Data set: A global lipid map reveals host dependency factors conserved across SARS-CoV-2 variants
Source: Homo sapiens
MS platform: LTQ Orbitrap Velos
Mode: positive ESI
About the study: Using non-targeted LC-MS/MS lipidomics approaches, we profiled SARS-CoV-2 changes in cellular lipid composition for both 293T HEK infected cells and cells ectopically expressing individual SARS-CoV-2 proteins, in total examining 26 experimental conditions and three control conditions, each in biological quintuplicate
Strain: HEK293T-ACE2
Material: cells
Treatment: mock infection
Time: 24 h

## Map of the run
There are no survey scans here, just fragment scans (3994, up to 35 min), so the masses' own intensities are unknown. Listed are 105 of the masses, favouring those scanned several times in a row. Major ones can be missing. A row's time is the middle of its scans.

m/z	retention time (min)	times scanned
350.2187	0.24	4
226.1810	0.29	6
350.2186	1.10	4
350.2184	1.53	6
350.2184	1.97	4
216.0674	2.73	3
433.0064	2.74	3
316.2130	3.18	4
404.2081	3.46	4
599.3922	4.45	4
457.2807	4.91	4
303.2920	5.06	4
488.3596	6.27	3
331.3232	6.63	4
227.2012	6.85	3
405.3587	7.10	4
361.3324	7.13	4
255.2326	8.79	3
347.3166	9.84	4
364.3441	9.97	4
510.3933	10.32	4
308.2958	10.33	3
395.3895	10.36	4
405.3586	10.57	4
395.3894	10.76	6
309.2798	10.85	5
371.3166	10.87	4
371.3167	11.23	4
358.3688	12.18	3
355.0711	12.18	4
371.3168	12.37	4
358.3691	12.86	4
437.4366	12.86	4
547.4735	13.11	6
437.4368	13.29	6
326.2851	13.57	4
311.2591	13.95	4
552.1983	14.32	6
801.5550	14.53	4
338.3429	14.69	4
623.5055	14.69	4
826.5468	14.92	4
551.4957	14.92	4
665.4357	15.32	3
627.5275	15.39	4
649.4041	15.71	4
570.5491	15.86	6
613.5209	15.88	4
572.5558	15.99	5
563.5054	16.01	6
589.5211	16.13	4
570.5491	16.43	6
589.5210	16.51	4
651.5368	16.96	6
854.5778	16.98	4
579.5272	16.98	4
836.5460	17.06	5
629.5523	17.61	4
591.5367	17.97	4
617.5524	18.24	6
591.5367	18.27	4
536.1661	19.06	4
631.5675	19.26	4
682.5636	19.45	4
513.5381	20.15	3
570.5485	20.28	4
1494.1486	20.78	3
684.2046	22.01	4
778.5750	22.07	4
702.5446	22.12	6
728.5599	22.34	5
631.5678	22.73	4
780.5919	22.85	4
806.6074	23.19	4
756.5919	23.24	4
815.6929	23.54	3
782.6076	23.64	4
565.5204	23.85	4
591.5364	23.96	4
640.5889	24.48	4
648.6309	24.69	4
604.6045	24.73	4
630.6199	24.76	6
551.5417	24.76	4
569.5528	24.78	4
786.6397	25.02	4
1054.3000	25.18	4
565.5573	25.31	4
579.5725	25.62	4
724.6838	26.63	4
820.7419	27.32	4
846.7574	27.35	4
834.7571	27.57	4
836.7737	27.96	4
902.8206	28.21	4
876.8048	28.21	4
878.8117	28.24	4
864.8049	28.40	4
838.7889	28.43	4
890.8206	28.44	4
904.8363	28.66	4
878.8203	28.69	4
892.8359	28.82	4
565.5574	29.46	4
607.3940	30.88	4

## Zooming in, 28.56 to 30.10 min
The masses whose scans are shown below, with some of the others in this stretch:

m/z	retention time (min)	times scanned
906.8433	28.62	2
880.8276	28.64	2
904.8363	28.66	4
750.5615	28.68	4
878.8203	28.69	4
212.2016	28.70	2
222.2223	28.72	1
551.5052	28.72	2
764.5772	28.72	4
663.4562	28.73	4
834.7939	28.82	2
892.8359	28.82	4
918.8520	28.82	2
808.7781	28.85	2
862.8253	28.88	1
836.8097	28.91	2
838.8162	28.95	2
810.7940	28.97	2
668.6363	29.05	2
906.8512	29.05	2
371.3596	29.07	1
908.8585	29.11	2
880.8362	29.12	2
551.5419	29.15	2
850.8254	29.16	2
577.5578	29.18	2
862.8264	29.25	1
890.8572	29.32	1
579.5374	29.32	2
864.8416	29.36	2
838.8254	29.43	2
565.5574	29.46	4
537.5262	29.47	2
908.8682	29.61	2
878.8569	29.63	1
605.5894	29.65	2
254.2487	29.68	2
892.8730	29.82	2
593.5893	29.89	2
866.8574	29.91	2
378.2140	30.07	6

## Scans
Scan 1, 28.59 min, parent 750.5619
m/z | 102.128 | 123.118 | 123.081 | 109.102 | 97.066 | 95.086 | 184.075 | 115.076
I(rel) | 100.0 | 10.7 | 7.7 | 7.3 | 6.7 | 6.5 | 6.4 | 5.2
By mass alone: 123.118 C9H15+, 123.081 C8H11O+, 115.076 C6H11O2+, 109.102 C8H13+, 102.128 C6H16N+, 97.066 C6H9O+, 95.086 C7H11+. Formula: undetermined. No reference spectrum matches.

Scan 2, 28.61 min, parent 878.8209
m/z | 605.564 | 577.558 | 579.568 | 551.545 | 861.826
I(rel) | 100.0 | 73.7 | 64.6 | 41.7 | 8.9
Tentative composition C55H108NO6+.

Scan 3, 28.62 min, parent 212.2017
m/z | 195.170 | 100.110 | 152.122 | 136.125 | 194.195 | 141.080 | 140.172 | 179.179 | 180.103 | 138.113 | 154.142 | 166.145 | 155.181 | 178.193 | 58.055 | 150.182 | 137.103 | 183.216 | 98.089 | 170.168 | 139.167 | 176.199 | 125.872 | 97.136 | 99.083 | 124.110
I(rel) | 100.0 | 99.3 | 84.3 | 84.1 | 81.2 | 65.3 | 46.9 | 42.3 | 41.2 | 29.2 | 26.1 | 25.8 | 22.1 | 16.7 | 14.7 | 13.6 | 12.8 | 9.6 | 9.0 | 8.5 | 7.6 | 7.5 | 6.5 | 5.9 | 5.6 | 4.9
Tentative composition C13H26NO+. Much of the strong signal is not assigned to this ion.

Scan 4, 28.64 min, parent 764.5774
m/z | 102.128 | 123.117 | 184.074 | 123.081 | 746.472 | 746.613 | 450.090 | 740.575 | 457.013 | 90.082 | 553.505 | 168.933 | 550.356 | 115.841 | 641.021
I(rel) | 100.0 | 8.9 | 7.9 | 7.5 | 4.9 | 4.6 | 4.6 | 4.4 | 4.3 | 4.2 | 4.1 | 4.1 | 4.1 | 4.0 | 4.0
By mass alone: 123.117 C9H15+, 123.081 C8H11O+, 102.128 C6H16N+. Formula: undetermined. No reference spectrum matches.

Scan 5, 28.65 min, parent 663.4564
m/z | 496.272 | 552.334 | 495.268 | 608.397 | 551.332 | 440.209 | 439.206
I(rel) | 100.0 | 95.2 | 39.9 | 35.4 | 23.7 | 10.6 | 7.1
Likely Tris(2,4-di-tert-butylphenyl)phosphate, CC(C)(C)c1ccc(OP(=O)(Oc2ccc(C(C)(C)C)cc2C(C)(C)C)Oc2ccc(C(C)(C)C)cc2C(C)(C)C)c(C(C)(C)C)c1 (C42H63O4P, [M+H]+).

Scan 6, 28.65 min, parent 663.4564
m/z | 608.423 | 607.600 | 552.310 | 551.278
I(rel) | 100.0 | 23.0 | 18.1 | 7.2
Ion formula C42H64O4P+; adduct and structure open. A better scan would help confirm this.

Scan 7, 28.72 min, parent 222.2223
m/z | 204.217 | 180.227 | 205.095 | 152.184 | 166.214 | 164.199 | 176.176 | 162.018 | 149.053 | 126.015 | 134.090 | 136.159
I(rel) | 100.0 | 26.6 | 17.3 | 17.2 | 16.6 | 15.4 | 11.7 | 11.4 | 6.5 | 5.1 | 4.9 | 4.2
Tentative composition C15H28N+. Another ion of the same compound would help confirm this. Much of the strong signal is not assigned to this ion.

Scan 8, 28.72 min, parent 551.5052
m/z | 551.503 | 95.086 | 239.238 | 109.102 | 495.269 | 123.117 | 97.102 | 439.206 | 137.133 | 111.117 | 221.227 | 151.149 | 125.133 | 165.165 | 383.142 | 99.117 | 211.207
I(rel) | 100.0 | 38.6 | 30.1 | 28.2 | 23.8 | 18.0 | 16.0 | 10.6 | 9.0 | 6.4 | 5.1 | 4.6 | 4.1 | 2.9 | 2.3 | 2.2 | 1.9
Ion formula C35H67O4+; adduct and structure open. Class: Glycerolipids.
Peak formulas, by exact mass: 551.503 precursor; 239.238 C16H31O+; 221.227 C16H29+; 211.207 C14H27O+; 165.165 C12H21+; 151.149 C11H19+; 137.133 C10H17+; 125.133 C9H17+; 123.117 C9H15+; 111.117 C8H15+; 109.102 C8H13+; 99.117 C7H15+; 97.102 C7H13+; 95.086 C7H11+

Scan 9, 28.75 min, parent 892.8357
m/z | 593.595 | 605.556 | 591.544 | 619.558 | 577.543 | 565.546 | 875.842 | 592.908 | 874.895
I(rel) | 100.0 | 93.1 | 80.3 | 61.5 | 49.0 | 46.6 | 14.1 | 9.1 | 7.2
Ion formula C56H110NO6+; adduct and structure open. Class: Glycerolipids.
Peak formulas, by exact mass: 619.558 C39H73NO4+•; 605.556 C39H73O4+

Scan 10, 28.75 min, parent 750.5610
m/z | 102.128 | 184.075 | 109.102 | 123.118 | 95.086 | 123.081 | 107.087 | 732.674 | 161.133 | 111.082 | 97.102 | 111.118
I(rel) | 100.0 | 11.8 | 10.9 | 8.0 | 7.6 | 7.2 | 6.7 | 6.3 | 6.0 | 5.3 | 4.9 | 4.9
By mass alone: 161.133 C12H17+, 123.118 C9H15+, 123.081 C8H11O+, 111.082 C7H11O+, 109.102 C8H13+, 107.087 C8H11+, 102.128 C6H16N+, 95.086 C7H11+. Formula: undetermined. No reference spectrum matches.

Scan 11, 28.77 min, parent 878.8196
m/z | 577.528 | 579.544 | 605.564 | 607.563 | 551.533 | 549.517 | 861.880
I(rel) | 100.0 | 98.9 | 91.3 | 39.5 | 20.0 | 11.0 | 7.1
Ion formula C55H108NO6+; adduct and structure open. A better scan would help confirm this.

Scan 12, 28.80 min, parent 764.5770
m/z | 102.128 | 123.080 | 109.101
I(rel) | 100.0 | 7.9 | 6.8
By mass alone: 109.101 C8H13+, 102.128 C6H16N+. Formula: undetermined. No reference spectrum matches.

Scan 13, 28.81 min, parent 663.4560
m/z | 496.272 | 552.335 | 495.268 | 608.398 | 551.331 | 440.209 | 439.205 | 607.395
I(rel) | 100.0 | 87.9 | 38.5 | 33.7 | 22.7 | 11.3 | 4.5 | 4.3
Likely Tris(2,4-di-tert-butylphenyl)phosphate, CC(C)(C)c1ccc(OP(=O)(Oc2ccc(C(C)(C)C)cc2C(C)(C)C)Oc2ccc(C(C)(C)C)cc2C(C)(C)C)c(C(C)(C)C)c1 (C42H63O4P, [M+H]+).

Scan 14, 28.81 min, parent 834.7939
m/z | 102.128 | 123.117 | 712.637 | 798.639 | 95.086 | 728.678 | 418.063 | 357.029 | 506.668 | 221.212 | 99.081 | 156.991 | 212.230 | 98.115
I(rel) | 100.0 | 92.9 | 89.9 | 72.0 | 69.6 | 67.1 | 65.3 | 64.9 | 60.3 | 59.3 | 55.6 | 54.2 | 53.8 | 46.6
Tentative composition C53H104NO5+.

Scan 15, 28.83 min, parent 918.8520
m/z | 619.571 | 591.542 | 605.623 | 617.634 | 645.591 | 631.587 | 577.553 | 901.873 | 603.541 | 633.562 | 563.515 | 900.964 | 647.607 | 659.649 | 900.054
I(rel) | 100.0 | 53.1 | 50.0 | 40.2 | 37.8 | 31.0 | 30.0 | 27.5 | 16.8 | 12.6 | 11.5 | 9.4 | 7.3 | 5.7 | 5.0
Ion formula C58H112NO6+; adduct and structure open.

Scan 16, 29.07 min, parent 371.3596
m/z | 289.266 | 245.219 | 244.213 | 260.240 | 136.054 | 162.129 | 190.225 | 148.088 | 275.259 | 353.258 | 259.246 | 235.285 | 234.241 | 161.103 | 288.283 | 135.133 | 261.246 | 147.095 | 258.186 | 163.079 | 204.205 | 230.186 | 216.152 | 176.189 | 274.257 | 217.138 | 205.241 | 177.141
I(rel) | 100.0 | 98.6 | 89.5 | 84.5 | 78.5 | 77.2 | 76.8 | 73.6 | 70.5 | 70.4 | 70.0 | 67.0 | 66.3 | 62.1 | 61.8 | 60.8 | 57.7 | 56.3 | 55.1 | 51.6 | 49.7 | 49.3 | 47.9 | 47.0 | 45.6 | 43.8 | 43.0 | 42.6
By mass alone: 162.129 C11H16N+, 148.088 C8H10N3+. Formula: undetermined. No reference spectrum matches.

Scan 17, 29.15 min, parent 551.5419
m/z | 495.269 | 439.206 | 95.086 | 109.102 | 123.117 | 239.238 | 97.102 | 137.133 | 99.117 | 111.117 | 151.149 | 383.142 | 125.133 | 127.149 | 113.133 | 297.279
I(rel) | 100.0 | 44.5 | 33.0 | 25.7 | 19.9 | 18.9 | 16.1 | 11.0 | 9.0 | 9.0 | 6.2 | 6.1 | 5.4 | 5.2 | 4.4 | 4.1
By mass alone: 151.149 C11H19+, 137.133 C10H17+, 127.149 C9H19+, 125.133 C9H17+, 123.117 C9H15+, 111.117 C8H15+, 109.102 C8H13+, 99.117 C7H15+, 97.102 C7H13+, 95.086 C7H11+. Formula: undetermined. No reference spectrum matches.

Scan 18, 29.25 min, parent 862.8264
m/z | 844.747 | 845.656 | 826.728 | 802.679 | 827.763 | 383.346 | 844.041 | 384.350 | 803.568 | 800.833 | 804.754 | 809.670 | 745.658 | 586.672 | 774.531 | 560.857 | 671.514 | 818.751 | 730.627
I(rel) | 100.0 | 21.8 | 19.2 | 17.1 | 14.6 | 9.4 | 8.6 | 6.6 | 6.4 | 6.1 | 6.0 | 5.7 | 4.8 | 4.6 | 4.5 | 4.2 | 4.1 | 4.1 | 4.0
Tentative composition C55H108NO5+. A better scan would help confirm this. Much of the strong signal is not assigned to this ion.

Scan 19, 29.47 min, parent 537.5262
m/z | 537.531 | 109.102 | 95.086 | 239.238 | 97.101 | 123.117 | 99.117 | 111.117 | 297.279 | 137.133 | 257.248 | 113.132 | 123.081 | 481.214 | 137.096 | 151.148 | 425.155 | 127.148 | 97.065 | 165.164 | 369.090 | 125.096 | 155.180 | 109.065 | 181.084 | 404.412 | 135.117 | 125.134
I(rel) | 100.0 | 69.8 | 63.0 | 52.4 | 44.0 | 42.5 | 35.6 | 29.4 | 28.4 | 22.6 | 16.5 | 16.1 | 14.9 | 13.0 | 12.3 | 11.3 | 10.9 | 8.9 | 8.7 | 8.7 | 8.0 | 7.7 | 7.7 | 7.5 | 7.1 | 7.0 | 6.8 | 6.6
Candidate ion formulas, none certain: C35H69O3+, score 0.77. The first would be C35H68O3 as [M+H]+. Assuming C35H69O3+: fragments: 257.248 C16H33O2+, 239.238 C16H31O+, 165.164 C12H21+, 155.180 C11H23+, 151.148 C11H19+, 137.133 C10H17+, 137.096 C9H13O+, 135.117 C10H15+, 127.148 C9H19+, 125.134 C9H17+, 125.096 C8H13O+, 123.117 C9H15+, 123.081 C8H11O+, 113.132 C8H17+, 111.117 C8H15+, 109.102 C8H13+, 109.065 C7H9O+, 99.117 C7H15+, 97.101 C7H13+, 97.065 C6H9O+, 95.086 C7H11+. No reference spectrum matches.

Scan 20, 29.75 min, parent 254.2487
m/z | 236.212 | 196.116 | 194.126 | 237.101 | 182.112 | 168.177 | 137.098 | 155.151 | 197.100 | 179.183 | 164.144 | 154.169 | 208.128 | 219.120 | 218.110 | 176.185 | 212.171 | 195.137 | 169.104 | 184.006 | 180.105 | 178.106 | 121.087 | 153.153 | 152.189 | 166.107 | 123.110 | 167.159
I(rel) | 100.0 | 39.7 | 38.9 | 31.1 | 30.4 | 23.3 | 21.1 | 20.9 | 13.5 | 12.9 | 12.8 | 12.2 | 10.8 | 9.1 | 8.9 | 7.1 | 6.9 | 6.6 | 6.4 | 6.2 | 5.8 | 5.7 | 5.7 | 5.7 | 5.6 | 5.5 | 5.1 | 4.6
Tentative composition C16H32NO+. Much of the strong signal is not assigned to this ion.

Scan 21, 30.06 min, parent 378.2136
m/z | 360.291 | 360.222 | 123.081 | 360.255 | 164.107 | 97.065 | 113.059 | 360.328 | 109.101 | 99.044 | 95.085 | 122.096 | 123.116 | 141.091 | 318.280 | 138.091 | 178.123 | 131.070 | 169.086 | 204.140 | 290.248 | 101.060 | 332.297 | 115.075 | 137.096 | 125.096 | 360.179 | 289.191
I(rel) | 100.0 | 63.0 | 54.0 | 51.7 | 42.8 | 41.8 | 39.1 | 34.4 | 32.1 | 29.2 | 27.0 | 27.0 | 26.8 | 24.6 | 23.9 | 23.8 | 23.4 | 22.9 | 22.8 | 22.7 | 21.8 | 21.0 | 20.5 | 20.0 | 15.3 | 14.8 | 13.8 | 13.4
By mass alone: 109.101 C8H13+, 95.085 C7H11+. Formula: undetermined. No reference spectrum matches.

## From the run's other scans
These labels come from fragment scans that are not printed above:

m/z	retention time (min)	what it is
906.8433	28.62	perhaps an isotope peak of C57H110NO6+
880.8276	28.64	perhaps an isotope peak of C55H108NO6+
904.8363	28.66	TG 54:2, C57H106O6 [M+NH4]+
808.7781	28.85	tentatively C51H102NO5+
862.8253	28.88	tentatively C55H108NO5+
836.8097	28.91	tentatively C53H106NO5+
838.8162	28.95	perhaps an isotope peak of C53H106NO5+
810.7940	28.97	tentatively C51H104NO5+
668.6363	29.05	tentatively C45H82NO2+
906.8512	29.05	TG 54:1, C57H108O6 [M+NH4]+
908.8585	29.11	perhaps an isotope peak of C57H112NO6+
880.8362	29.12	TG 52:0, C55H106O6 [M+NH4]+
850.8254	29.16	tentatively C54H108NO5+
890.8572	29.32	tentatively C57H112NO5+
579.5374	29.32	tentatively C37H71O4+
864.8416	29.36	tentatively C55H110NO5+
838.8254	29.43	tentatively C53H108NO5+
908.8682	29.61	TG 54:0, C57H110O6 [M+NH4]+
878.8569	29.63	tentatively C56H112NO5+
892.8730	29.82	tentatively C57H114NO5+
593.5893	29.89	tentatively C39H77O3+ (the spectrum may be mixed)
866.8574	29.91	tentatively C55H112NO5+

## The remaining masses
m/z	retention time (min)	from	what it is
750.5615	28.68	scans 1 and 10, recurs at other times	not assigned (perhaps background, or a peak's tail)
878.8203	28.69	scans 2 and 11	tentatively C55H108NO6+
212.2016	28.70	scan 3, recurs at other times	tentatively C13H26NO+ (the spectrum may be mixed) (perhaps background, or a peak's tail)
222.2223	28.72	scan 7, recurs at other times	tentatively C15H28N+ (the spectrum may be mixed) (perhaps background, or a peak's tail)
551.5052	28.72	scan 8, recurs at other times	C35H67O4+ (perhaps background, or a peak's tail)
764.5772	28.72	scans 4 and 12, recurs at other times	not assigned (perhaps background, or a peak's tail)
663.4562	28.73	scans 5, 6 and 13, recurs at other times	likely Tris(2,4-di-tert-butylphenyl)phosphate, C42H63O4P [M+H]+, usually a lab contaminant (perhaps background, or a peak's tail)
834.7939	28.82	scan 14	tentatively C53H104NO5+
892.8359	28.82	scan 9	C56H110NO6+
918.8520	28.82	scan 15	probably C58H112NO6+
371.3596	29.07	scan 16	not assigned
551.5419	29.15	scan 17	not assigned
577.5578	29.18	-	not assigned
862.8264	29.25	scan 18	tentatively C55H108NO5+ (the spectrum may be mixed)
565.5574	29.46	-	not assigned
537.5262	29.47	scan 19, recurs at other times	not assigned (perhaps background, or a peak's tail)
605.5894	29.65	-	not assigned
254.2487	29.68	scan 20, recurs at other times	tentatively C16H32NO+ (the spectrum may be mixed) (perhaps background, or a peak's tail)
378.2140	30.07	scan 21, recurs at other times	not assigned (perhaps background, or a peak's tail)